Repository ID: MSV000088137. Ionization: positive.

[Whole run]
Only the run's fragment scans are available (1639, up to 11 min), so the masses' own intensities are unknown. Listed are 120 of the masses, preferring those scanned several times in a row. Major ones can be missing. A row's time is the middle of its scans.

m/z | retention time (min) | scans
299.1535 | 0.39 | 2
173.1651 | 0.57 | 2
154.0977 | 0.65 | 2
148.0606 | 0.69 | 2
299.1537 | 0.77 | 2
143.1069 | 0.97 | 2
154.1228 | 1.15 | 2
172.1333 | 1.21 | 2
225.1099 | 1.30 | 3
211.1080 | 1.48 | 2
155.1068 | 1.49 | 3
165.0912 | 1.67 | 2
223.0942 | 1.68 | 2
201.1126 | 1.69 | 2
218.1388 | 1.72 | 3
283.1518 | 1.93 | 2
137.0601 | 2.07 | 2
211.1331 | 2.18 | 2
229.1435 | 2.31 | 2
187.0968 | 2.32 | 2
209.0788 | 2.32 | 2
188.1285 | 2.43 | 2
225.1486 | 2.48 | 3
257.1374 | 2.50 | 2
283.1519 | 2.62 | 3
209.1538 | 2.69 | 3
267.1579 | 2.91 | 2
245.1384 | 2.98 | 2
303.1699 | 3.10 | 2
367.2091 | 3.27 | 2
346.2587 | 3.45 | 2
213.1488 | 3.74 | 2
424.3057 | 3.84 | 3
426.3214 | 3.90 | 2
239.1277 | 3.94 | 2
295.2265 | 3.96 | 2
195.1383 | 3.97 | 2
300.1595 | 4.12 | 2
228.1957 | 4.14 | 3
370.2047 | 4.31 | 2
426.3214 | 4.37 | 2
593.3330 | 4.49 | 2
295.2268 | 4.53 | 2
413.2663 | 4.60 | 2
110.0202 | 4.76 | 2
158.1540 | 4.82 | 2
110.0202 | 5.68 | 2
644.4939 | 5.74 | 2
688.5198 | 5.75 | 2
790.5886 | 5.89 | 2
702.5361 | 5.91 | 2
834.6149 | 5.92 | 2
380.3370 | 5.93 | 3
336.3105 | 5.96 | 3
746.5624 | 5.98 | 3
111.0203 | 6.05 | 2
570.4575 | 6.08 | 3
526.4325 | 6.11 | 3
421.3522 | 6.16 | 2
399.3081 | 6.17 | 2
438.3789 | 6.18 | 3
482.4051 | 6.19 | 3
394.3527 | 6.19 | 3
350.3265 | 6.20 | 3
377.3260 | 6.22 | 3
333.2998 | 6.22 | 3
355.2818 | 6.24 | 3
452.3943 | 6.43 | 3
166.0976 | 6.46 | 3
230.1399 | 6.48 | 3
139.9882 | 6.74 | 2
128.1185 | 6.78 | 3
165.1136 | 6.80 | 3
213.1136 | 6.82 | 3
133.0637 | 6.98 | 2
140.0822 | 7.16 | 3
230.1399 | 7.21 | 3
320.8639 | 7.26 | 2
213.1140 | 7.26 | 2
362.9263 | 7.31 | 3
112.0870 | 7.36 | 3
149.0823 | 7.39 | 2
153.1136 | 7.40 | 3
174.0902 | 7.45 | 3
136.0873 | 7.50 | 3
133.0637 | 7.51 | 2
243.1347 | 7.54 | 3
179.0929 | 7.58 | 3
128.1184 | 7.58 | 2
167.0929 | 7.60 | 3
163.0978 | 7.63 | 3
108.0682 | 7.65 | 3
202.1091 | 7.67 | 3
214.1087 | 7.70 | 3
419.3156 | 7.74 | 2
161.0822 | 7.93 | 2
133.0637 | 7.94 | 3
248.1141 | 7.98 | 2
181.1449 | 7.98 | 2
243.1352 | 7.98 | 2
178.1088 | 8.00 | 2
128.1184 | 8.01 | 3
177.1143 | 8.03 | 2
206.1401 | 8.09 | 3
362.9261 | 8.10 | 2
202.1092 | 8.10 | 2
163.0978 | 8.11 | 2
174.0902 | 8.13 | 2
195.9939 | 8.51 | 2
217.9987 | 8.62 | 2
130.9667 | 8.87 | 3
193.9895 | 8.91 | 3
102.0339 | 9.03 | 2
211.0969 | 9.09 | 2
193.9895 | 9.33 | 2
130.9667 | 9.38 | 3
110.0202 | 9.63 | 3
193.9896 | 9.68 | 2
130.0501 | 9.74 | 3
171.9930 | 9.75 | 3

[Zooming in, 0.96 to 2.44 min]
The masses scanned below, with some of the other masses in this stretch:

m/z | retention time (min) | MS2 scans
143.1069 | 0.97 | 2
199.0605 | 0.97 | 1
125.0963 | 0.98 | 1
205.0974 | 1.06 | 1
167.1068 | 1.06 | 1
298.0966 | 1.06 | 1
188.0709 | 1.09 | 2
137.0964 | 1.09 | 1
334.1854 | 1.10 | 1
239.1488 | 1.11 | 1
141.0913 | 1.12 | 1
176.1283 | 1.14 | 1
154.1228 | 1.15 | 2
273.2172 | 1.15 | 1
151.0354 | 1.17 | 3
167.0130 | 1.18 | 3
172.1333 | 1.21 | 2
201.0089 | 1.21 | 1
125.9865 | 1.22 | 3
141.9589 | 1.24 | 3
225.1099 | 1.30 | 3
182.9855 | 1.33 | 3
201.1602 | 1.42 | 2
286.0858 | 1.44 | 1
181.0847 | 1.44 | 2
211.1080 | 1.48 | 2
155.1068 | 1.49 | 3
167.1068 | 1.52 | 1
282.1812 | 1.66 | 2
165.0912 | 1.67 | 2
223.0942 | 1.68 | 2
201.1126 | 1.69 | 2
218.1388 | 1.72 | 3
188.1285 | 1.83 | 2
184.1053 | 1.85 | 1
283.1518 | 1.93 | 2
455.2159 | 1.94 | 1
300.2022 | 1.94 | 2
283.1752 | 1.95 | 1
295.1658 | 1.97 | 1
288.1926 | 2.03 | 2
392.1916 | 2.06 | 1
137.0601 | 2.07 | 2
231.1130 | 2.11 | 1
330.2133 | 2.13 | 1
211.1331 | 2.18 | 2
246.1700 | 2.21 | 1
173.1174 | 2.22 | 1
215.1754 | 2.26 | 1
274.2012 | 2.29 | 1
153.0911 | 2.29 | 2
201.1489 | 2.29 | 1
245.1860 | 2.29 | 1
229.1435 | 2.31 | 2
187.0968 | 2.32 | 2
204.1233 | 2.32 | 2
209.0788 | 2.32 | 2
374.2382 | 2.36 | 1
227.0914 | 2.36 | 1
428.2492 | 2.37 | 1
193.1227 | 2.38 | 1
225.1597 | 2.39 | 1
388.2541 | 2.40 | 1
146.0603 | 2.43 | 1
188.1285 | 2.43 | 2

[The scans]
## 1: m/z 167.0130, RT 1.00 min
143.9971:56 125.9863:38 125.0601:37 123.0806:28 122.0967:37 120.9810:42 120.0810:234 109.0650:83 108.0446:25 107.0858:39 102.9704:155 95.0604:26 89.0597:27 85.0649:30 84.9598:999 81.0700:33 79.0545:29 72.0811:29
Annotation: Probably not a sample metabolite as such: calcium adduct ion, CaC5H7N2O2+. Confidence 0.54.

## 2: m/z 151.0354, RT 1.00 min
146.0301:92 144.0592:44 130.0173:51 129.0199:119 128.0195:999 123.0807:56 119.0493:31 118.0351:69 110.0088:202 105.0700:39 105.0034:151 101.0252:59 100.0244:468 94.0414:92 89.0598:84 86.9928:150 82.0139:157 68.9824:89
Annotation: Probably not a sample metabolite as such: magnesium adduct ion, MgC5H7N2O2+. Confidence 0.79.

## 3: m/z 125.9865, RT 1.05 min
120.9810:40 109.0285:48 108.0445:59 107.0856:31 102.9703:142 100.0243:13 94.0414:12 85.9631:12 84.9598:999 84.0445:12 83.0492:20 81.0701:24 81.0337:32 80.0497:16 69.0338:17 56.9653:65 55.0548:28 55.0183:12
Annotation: Probably not a sample metabolite as such: calcium adduct ion, CaC3H4NO2+. Confidence 0.65.

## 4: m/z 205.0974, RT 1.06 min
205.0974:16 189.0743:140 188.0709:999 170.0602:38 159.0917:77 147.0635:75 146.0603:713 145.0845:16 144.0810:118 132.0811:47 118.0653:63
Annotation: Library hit: Tryptophan; C11H12N2O2; [M+H]+; NC(Cc1c[nH]c2ccccc12)C(=O)O. Alternative with the same formula: O=C(O)CNCc1c[nH]c2ccccc12. (Indoles and derivatives).
Peak formulas, by exact mass:
- 205.0974: C11H13N2O2+ (precursor)
- 188.0709: C11H10NO2+ loss of NH3
- 170.0602: C11H8NO+ loss of H2O + NH3
- 159.0917: C10H11N2+ loss of CH2O2
- 146.0603: C9H8NO+ loss of C2H5NO
- 144.0810: C10H10N+ loss of CH3NO2
- 132.0811: C9H10N+ loss of C2H3NO2
- 118.0653: C8H8N+ loss of C3H5NO2

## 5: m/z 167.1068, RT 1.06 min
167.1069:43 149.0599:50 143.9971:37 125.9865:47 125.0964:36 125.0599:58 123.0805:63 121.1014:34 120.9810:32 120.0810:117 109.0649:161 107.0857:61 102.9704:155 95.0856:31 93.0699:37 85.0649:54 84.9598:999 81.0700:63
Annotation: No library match. No confident formula. Small ions: 125.0599 C7H9O2+, 123.0805 C8H11O+, 120.0810 C8H10N+, 109.0649 C7H9O+, 107.0857 C8H11+, 85.0649 C5H9O+, 81.0700 C6H9+.

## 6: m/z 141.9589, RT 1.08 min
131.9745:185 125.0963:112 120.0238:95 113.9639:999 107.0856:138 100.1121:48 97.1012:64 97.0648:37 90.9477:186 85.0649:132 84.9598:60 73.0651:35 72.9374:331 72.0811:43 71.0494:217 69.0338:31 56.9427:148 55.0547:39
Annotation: Probably not a sample metabolite as such: iron adduct ion, FeC3H4NO2+. Confidence 0.97.

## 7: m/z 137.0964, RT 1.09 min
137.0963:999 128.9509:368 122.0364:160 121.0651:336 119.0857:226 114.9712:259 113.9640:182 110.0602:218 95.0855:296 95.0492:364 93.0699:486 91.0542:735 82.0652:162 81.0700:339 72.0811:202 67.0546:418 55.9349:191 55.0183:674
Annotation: Ion formula C9H13O+; adduct and structure open. May be an in-source fragment. Confidence 0.99.
Peak formulas, by exact mass:
- 137.0963: C9H13O+ (precursor)
- 121.0651: C8H9O+ loss of CH4
- 119.0857: C9H11+ loss of H2O
- 95.0855: C7H11+ loss of C2H2O
- 95.0492: C6H7O+ loss of C3H6
- 93.0699: C7H9+ loss of C2H4O
- 91.0542: C7H7+ loss of C2H6O
- 81.0700: C6H9+ loss of C3H4O
- 67.0546: C5H7+ loss of C4H6O
- 55.0183: C3H3O+ loss of C6H10

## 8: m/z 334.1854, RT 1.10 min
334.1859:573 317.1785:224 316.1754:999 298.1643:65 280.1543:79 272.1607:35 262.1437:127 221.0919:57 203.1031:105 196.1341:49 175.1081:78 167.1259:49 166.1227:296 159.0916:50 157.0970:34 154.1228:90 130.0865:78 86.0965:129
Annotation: C15H28NO7+; most likely C15H27NO7 as [M+H]+. No structure assigned. Confidence 0.87.
Peak formulas, by exact mass:
- 334.1859: C15H28NO7+ (precursor)
- 316.1754: C15H26NO6+ loss of H2O
- 298.1643: C15H24NO5+ loss of 2 H2O
- 280.1543: C15H22NO4+ loss of 3 H2O
- 262.1437: C15H20NO3+
- 196.1341: C11H18NO2+
- 166.1227: C10H16NO+
- 154.1228: C9H16NO+
- 130.0865: C6H12NO2+
- 86.0965: C5H12N+

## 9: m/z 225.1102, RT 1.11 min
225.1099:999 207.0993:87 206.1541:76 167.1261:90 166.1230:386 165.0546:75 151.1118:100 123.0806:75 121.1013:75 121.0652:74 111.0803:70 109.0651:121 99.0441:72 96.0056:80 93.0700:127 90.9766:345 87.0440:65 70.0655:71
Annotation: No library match. No confident formula. Losses from the precursor: H2O to 207.0993. Small ions: 151.1118 C10H15O+, 111.0803 C7H11O+, 99.0441 C5H7O2+, 87.0440 C4H7O2+, 70.0655 C4H8N+. Often a marker: 70.0655 (proline immonium); isomers are possible.

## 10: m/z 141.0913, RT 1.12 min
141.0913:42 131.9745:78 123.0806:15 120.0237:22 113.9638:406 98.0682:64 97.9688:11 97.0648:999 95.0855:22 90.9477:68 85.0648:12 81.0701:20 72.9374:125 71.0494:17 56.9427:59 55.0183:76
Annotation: Ion formula C8H13O2+; adduct and structure open. Confidence 1.00.
Chance of each structure for C8H12O2 [M+H]+:
- ethenyl hex-2-enoate, C=COC(=O)C=CCCC 23%
- 6-ethenoxyhex-1-en-3-one, C=COCCCC(=O)C=C 7%
- CCCC=CC(=O)CC=O (in silico) 5%
- 5-oxooct-6-enal, CC=CC(=O)CCCC=O 4%
- ethenyl 4-methylpent-2-enoate, C=COC(=O)C=CC(C)C 4%
- not listed 57%
Peak formulas, by exact mass:
- 141.0913: C8H13O2+ (precursor)
- 97.0648: C6H9O+ loss of C2H4O
- 55.0183: C3H3O+ loss of C5H10O

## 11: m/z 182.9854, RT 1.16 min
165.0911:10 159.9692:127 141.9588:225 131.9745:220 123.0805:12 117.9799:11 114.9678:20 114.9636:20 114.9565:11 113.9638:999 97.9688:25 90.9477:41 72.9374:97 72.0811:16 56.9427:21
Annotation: Likely inorganic or metal-containing ion. Confidence 0.80.

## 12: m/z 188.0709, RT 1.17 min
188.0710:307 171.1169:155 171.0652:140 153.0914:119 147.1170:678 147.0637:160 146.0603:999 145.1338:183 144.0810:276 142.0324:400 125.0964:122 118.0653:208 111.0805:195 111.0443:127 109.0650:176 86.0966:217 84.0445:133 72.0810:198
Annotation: Elutes with scan 4, and the two masses fit one molecule, C11H12N2O2, as [M+H]+ there and [M+H-NH3]+ here. So this ion is probably C11H10NO2+.

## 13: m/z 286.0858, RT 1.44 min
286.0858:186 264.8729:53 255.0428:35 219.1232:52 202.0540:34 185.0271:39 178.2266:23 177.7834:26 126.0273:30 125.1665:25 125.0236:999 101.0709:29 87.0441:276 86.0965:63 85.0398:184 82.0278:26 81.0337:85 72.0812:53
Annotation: Best ion formula, uncertain: C11H16N3O4S+. Confidence 0.88.
Peak formulas, by exact mass:
- 286.0858: C11H16N3O4S+ (precursor)
- 125.0236: C6H5O3+
- 87.0441: C4H7O2+
- 86.0965: C5H12N+
- 85.0398: C3H5N2O+
- 81.0337: C5H5O+
- 72.0812: C4H10N+

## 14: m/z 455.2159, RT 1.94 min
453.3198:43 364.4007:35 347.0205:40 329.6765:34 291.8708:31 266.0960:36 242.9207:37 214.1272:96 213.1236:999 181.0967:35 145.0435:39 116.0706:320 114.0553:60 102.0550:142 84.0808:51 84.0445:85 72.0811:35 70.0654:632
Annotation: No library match. No confident formula. Small ions: 116.0706 C5H10NO2+, 114.0553 C5H8NO2+, 102.0550 C4H8NO2+, 84.0808 C5H10N+, 84.0445 C4H6NO+, 70.0654 C4H8N+. Often a marker: 70.0654 (proline immonium); isomers are possible.

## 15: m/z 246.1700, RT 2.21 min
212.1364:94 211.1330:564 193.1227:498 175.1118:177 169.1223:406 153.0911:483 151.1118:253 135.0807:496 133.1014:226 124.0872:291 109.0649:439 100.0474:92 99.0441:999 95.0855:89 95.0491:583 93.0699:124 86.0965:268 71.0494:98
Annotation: Ion formula C12H24NO4+; adduct and structure open. Confidence 0.99.
Peak formulas, by exact mass:
- 211.1330: C12H19O3+ loss of H2O + NH3
- 193.1227: C12H17O2+ loss of 2 H2O + NH3
- 175.1118: C12H15O+
- 169.1223: C10H17O2+ loss of C2H7NO2
- 153.0911: C9H13O2+
- 151.1118: C10H15O+
- 135.0807: C9H11O+
- 133.1014: C10H13+
- 109.0649: C7H9O+
- 99.0441: C5H7O2+
- 95.0855: C7H11+
- 95.0491: C6H7O+
- 93.0699: C7H9+
- 71.0494: C4H7O+

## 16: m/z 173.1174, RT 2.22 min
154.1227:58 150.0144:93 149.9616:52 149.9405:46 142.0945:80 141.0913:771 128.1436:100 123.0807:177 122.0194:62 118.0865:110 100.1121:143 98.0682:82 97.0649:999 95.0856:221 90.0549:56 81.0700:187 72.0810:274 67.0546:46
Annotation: C9H17O3+; most likely C9H16O3 as [M+H]+. No structure assigned. Confidence 0.95.
Peak formulas, by exact mass:
- 141.0913: C8H13O2+ loss of CH4O
- 123.0807: C8H11O+
- 97.0649: C6H9O+ loss of C3H8O2
- 95.0856: C7H11+ loss of C2H6O3
- 81.0700: C6H9+ loss of C3H8O3
- 67.0546: C5H7+

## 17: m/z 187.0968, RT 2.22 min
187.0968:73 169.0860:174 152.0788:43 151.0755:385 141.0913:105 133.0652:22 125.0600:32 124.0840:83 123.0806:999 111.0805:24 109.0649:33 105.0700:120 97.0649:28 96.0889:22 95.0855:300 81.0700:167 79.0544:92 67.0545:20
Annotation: Ion formula C9H15O4+; adduct and structure open. Confidence 1.00.
Peak formulas, by exact mass:
- 187.0968: C9H15O4+ (precursor)
- 169.0860: C9H13O3+ loss of H2O
- 151.0755: C9H11O2+ loss of 2 H2O
- 141.0913: C8H13O2+ loss of CH2O2
- 123.0806: C8H11O+ loss of CH2O2 + H2O
- 105.0700: C8H9+
- 95.0855: C7H11+ loss of C2H4O4
- 81.0700: C6H9+
- 79.0544: C6H7+

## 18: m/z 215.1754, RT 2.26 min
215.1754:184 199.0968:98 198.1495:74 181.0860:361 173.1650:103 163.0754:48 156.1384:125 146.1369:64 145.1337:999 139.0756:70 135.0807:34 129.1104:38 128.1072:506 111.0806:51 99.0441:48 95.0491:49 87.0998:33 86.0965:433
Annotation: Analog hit: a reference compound | CCC(=O)NCCCCCNC(C)=O | [M+H]+ | delta +14.0157 | +CH2. (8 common, 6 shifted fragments) Formula C11H22N2O2, [M+H]+. The formula is firmer than the structure.
Peak formulas, by exact mass:
- 215.1754: C11H23N2O2+ (precursor)
- 198.1495: C11H20NO2+ loss of NH3
- 173.1650: C9H21N2O+ loss of C2H2O
- 156.1384: C9H18NO+ loss of C2H5NO
- 145.1337: C7H17N2O+ loss of C4H6O
- 128.1072: C7H14NO+ loss of C4H9NO
- 95.0491: C6H7O+
- 86.0965: C5H12N+

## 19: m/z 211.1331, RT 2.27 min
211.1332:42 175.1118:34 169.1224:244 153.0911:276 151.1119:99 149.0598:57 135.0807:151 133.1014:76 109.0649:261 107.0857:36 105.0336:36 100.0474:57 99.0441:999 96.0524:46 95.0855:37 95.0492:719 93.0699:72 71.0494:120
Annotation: Ion formula C12H19O3+; adduct and structure open. Confidence 1.00.
Peak formulas, by exact mass:
- 211.1332: C12H19O3+ (precursor)
- 169.1224: C10H17O2+ loss of C2H2O
- 153.0911: C9H13O2+ loss of C3H6O
- 151.1119: C10H15O+ loss of C2H4O2
- 149.0598: C9H9O2+
- 135.0807: C9H11O+ loss of C3H8O2
- 133.1014: C10H13+ loss of C2H6O3
- 109.0649: C7H9O+
- 99.0441: C5H7O2+
- 95.0492: C6H7O+
- 93.0699: C7H9+
- 71.0494: C4H7O+

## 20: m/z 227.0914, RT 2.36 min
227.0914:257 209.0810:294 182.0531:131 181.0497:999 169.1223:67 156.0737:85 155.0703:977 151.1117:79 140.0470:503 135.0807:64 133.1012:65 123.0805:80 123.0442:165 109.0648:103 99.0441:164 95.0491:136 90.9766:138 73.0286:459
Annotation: C11H15O5+; most likely C11H14O5 as [M+H]+. No structure assigned. Confidence 1.00. Likely class: Organooxygen compounds.
Chance of each structure for C11H14O5 [M+H]+:
- COc1cc(C(=O)CCO)cc(OC)c1O 44%
- COc1cc(C(=O)CCO)cc(CO)c1O 3%
- not listed 53%
Peak formulas, by exact mass:
- 227.0914: C11H15O5+ (precursor)
- 209.0810: C11H13O4+ loss of H2O
- 181.0497: C9H9O4+ loss of C2H6O
- 155.0703: C8H11O3+ loss of C3H4O2
- 140.0470: C7H8O3+•
- 135.0807: C9H11O+ loss of C2H4O4
- 123.0805: C8H11O+
- 123.0442: C7H7O2+
- 109.0648: C7H9O+
- 99.0441: C5H7O2+
- 95.0491: C6H7O+
- 73.0286: C3H5O2+

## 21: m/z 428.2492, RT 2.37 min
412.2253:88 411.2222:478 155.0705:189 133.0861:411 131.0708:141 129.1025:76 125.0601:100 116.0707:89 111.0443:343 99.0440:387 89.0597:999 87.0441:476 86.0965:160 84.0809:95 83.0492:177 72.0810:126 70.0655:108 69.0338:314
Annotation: Ion formula C18H38NO10+; adduct and structure open. Confidence 0.94.
Peak formulas, by exact mass:
- 411.2222: C18H35O10+ loss of NH3
- 155.0705: C8H11O3+
- 133.0861: C6H13O3+
- 131.0708: C6H11O3+
- 125.0601: C7H9O2+
- 111.0443: C6H7O2+
- 99.0440: C5H7O2+
- 89.0597: C4H9O2+
- 87.0441: C4H7O2+
- 83.0492: C5H7O+
- 69.0338: C4H5O+

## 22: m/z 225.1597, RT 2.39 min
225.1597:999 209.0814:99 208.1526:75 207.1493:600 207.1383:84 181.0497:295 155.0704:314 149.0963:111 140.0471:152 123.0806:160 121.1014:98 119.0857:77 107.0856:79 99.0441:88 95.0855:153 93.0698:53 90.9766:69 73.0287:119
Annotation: C12H21N2O2+; most likely C12H20N2O2 as [M+H]+. No structure assigned. Confidence 0.94.
Peak formulas, by exact mass:
- 225.1597: C12H21N2O2+ (precursor)
- 207.1493: C12H19N2O+ loss of H2O
- 149.0963: C10H13O+ loss of C2H8N2O
- 123.0806: C8H11O+
- 121.1014: C9H13+
- 119.0857: C9H11+
- 107.0856: C8H11+
- 99.0441: C5H7O2+
- 95.0855: C7H11+
- 93.0698: C7H9+
- 73.0287: C3H5O2+

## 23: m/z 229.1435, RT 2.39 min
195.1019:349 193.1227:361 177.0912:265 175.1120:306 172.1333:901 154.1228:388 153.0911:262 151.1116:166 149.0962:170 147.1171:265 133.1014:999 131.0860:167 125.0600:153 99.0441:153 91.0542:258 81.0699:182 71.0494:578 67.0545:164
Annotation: C12H21O4+; most likely C12H20O4 as [M+H]+. No structure assigned. Confidence 0.93.
Peak formulas, by exact mass:
- 195.1019: C11H15O3+
- 193.1227: C12H17O2+ loss of 2 H2O
- 177.0912: C11H13O2+
- 175.1120: C12H15O+ loss of 3 H2O
- 153.0911: C9H13O2+ loss of C3H8O2
- 151.1116: C10H15O+ loss of C2H6O3
- 149.0962: C10H13O+
- 147.1171: C11H15+
- 133.1014: C10H13+
- 131.0860: C10H11+
- 125.0600: C7H9O2+
- 99.0441: C5H7O2+
- 91.0542: C7H7+
- 81.0699: C6H9+
- 71.0494: C4H7O+
- 67.0545: C5H7+

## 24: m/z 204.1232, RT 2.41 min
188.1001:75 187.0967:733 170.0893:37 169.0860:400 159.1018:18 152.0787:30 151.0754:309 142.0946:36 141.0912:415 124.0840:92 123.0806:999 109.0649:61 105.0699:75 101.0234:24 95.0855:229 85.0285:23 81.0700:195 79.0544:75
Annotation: Ion formula C9H18NO4+; adduct and structure open. Confidence 1.00.
Peak formulas, by exact mass:
- 187.0967: C9H15O4+ loss of NH3
- 169.0860: C9H13O3+ loss of H2O + NH3
- 151.0754: C9H11O2+ loss of 2 H2O + NH3
- 141.0912: C8H13O2+ loss of CH5NO2
- 123.0806: C8H11O+
- 109.0649: C7H9O+
- 105.0699: C8H9+
- 95.0855: C7H11+
- 81.0700: C6H9+
- 79.0544: C6H7+

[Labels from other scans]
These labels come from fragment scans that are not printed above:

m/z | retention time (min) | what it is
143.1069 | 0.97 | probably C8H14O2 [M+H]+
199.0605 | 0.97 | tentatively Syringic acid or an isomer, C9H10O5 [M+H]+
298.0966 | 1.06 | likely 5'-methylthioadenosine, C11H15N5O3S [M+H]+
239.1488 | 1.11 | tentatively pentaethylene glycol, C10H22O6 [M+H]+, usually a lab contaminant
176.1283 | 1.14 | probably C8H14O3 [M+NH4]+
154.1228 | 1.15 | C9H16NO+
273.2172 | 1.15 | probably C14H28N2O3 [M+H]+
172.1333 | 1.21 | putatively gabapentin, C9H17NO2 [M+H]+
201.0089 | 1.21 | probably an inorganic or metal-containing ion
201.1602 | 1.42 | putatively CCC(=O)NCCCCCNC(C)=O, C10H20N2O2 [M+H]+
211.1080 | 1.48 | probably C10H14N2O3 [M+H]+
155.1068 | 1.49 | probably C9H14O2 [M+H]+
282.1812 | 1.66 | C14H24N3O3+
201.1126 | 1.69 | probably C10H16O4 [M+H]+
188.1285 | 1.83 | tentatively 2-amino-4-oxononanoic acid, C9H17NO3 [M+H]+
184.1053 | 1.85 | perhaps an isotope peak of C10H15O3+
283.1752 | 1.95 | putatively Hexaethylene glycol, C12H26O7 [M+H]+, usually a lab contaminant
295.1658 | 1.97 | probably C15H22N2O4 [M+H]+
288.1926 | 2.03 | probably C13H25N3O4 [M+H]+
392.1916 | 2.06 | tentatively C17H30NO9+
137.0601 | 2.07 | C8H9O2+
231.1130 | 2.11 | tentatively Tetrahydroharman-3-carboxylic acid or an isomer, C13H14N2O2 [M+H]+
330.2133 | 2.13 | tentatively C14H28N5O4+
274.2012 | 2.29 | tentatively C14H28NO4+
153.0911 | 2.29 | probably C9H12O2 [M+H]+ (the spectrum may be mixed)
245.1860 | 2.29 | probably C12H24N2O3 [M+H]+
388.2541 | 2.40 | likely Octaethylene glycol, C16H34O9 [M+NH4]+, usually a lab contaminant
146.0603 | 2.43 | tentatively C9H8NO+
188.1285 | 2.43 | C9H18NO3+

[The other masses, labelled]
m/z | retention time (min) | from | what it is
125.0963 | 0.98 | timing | probably [M+H-H2O]+ of the molecule that gives 143.1069 (C8H14O2)
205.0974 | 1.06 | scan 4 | putatively Tryptophan or an isomer, C11H12N2O2 [M+H]+
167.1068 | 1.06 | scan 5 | not assigned
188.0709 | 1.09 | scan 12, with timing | probably [M+H-NH3]+ of the molecule that gives 205.0974 (putatively Tryptophan or an isomer)
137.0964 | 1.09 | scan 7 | C9H13O+
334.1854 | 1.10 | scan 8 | probably C15H27NO7 [M+H]+
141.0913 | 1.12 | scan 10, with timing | probably [M+H-H2O]+ of the molecule that gives 176.1283 (C8H14O3)
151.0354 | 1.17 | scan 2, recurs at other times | probably a magnesium adduct ion (perhaps background, or a peak's tail)
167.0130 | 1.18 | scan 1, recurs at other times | probably a calcium adduct ion (perhaps background, or a peak's tail)
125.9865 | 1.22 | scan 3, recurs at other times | probably a calcium adduct ion (perhaps background, or a peak's tail)
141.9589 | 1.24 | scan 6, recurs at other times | probably an iron adduct ion (perhaps background, or a peak's tail)
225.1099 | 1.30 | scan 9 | not assigned
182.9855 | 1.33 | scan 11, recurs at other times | probably an inorganic or metal-containing ion (perhaps background, or a peak's tail)
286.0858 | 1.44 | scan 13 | tentatively C11H16N3O4S+
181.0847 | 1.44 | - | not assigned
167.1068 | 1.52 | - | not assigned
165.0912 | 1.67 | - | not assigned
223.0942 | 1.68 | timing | probably [M+Na]+ of the molecule that gives 201.1126 (C10H16O4)
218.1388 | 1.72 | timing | probably [M+NH4]+ of the molecule that gives 201.1126 (C10H16O4)
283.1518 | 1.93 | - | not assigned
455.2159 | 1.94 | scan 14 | not assigned
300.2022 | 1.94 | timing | probably [M+NH4]+ of the molecule that gives 283.1752 (putatively Hexaethylene glycol), usually a lab contaminant
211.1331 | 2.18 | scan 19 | C12H19O3+
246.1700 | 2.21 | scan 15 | C12H24NO4+
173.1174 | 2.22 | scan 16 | probably C9H16O3 [M+H]+
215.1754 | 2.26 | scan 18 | probably C11H22N2O2 [M+H]+
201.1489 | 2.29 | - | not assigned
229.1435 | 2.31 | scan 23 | probably C12H20O4 [M+H]+
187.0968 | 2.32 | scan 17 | C9H15O4+
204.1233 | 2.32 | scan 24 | C9H18NO4+
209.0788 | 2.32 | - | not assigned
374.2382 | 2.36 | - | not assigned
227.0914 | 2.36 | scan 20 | probably C11H14O5 [M+H]+
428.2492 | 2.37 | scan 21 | C18H38NO10+, in a PEG-type series, so probably a contaminant
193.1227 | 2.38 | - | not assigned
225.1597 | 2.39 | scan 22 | probably C12H20N2O2 [M+H]+

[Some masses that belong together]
- At 0.97 min, 2 masses probably come from one molecule, C8H14O2: 143.1069 [M+H]+ and 125.0963 [M+H-H2O]+.
- At 1.06 min, 2 masses probably come from one molecule, putatively Tryptophan or an isomer (C11H12N2O2): 205.0974 [M+H]+ and 188.0709 [M+H-NH3]+.
- At 1.14 min, 2 masses probably come from one molecule, C8H14O3: 176.1283 [M+NH4]+ and 141.0913 [M+H-H2O]+.
- At 1.69 min, 3 masses probably come from one molecule, C10H16O4: 201.1126 [M+H]+, 223.0942 [M+Na]+ and 218.1388 [M+NH4]+.
- At 1.95 min, 2 masses probably come from one molecule, putatively Hexaethylene glycol (C12H26O7), usually a lab contaminant: 283.1752 [M+H]+ and 300.2022 [M+NH4]+.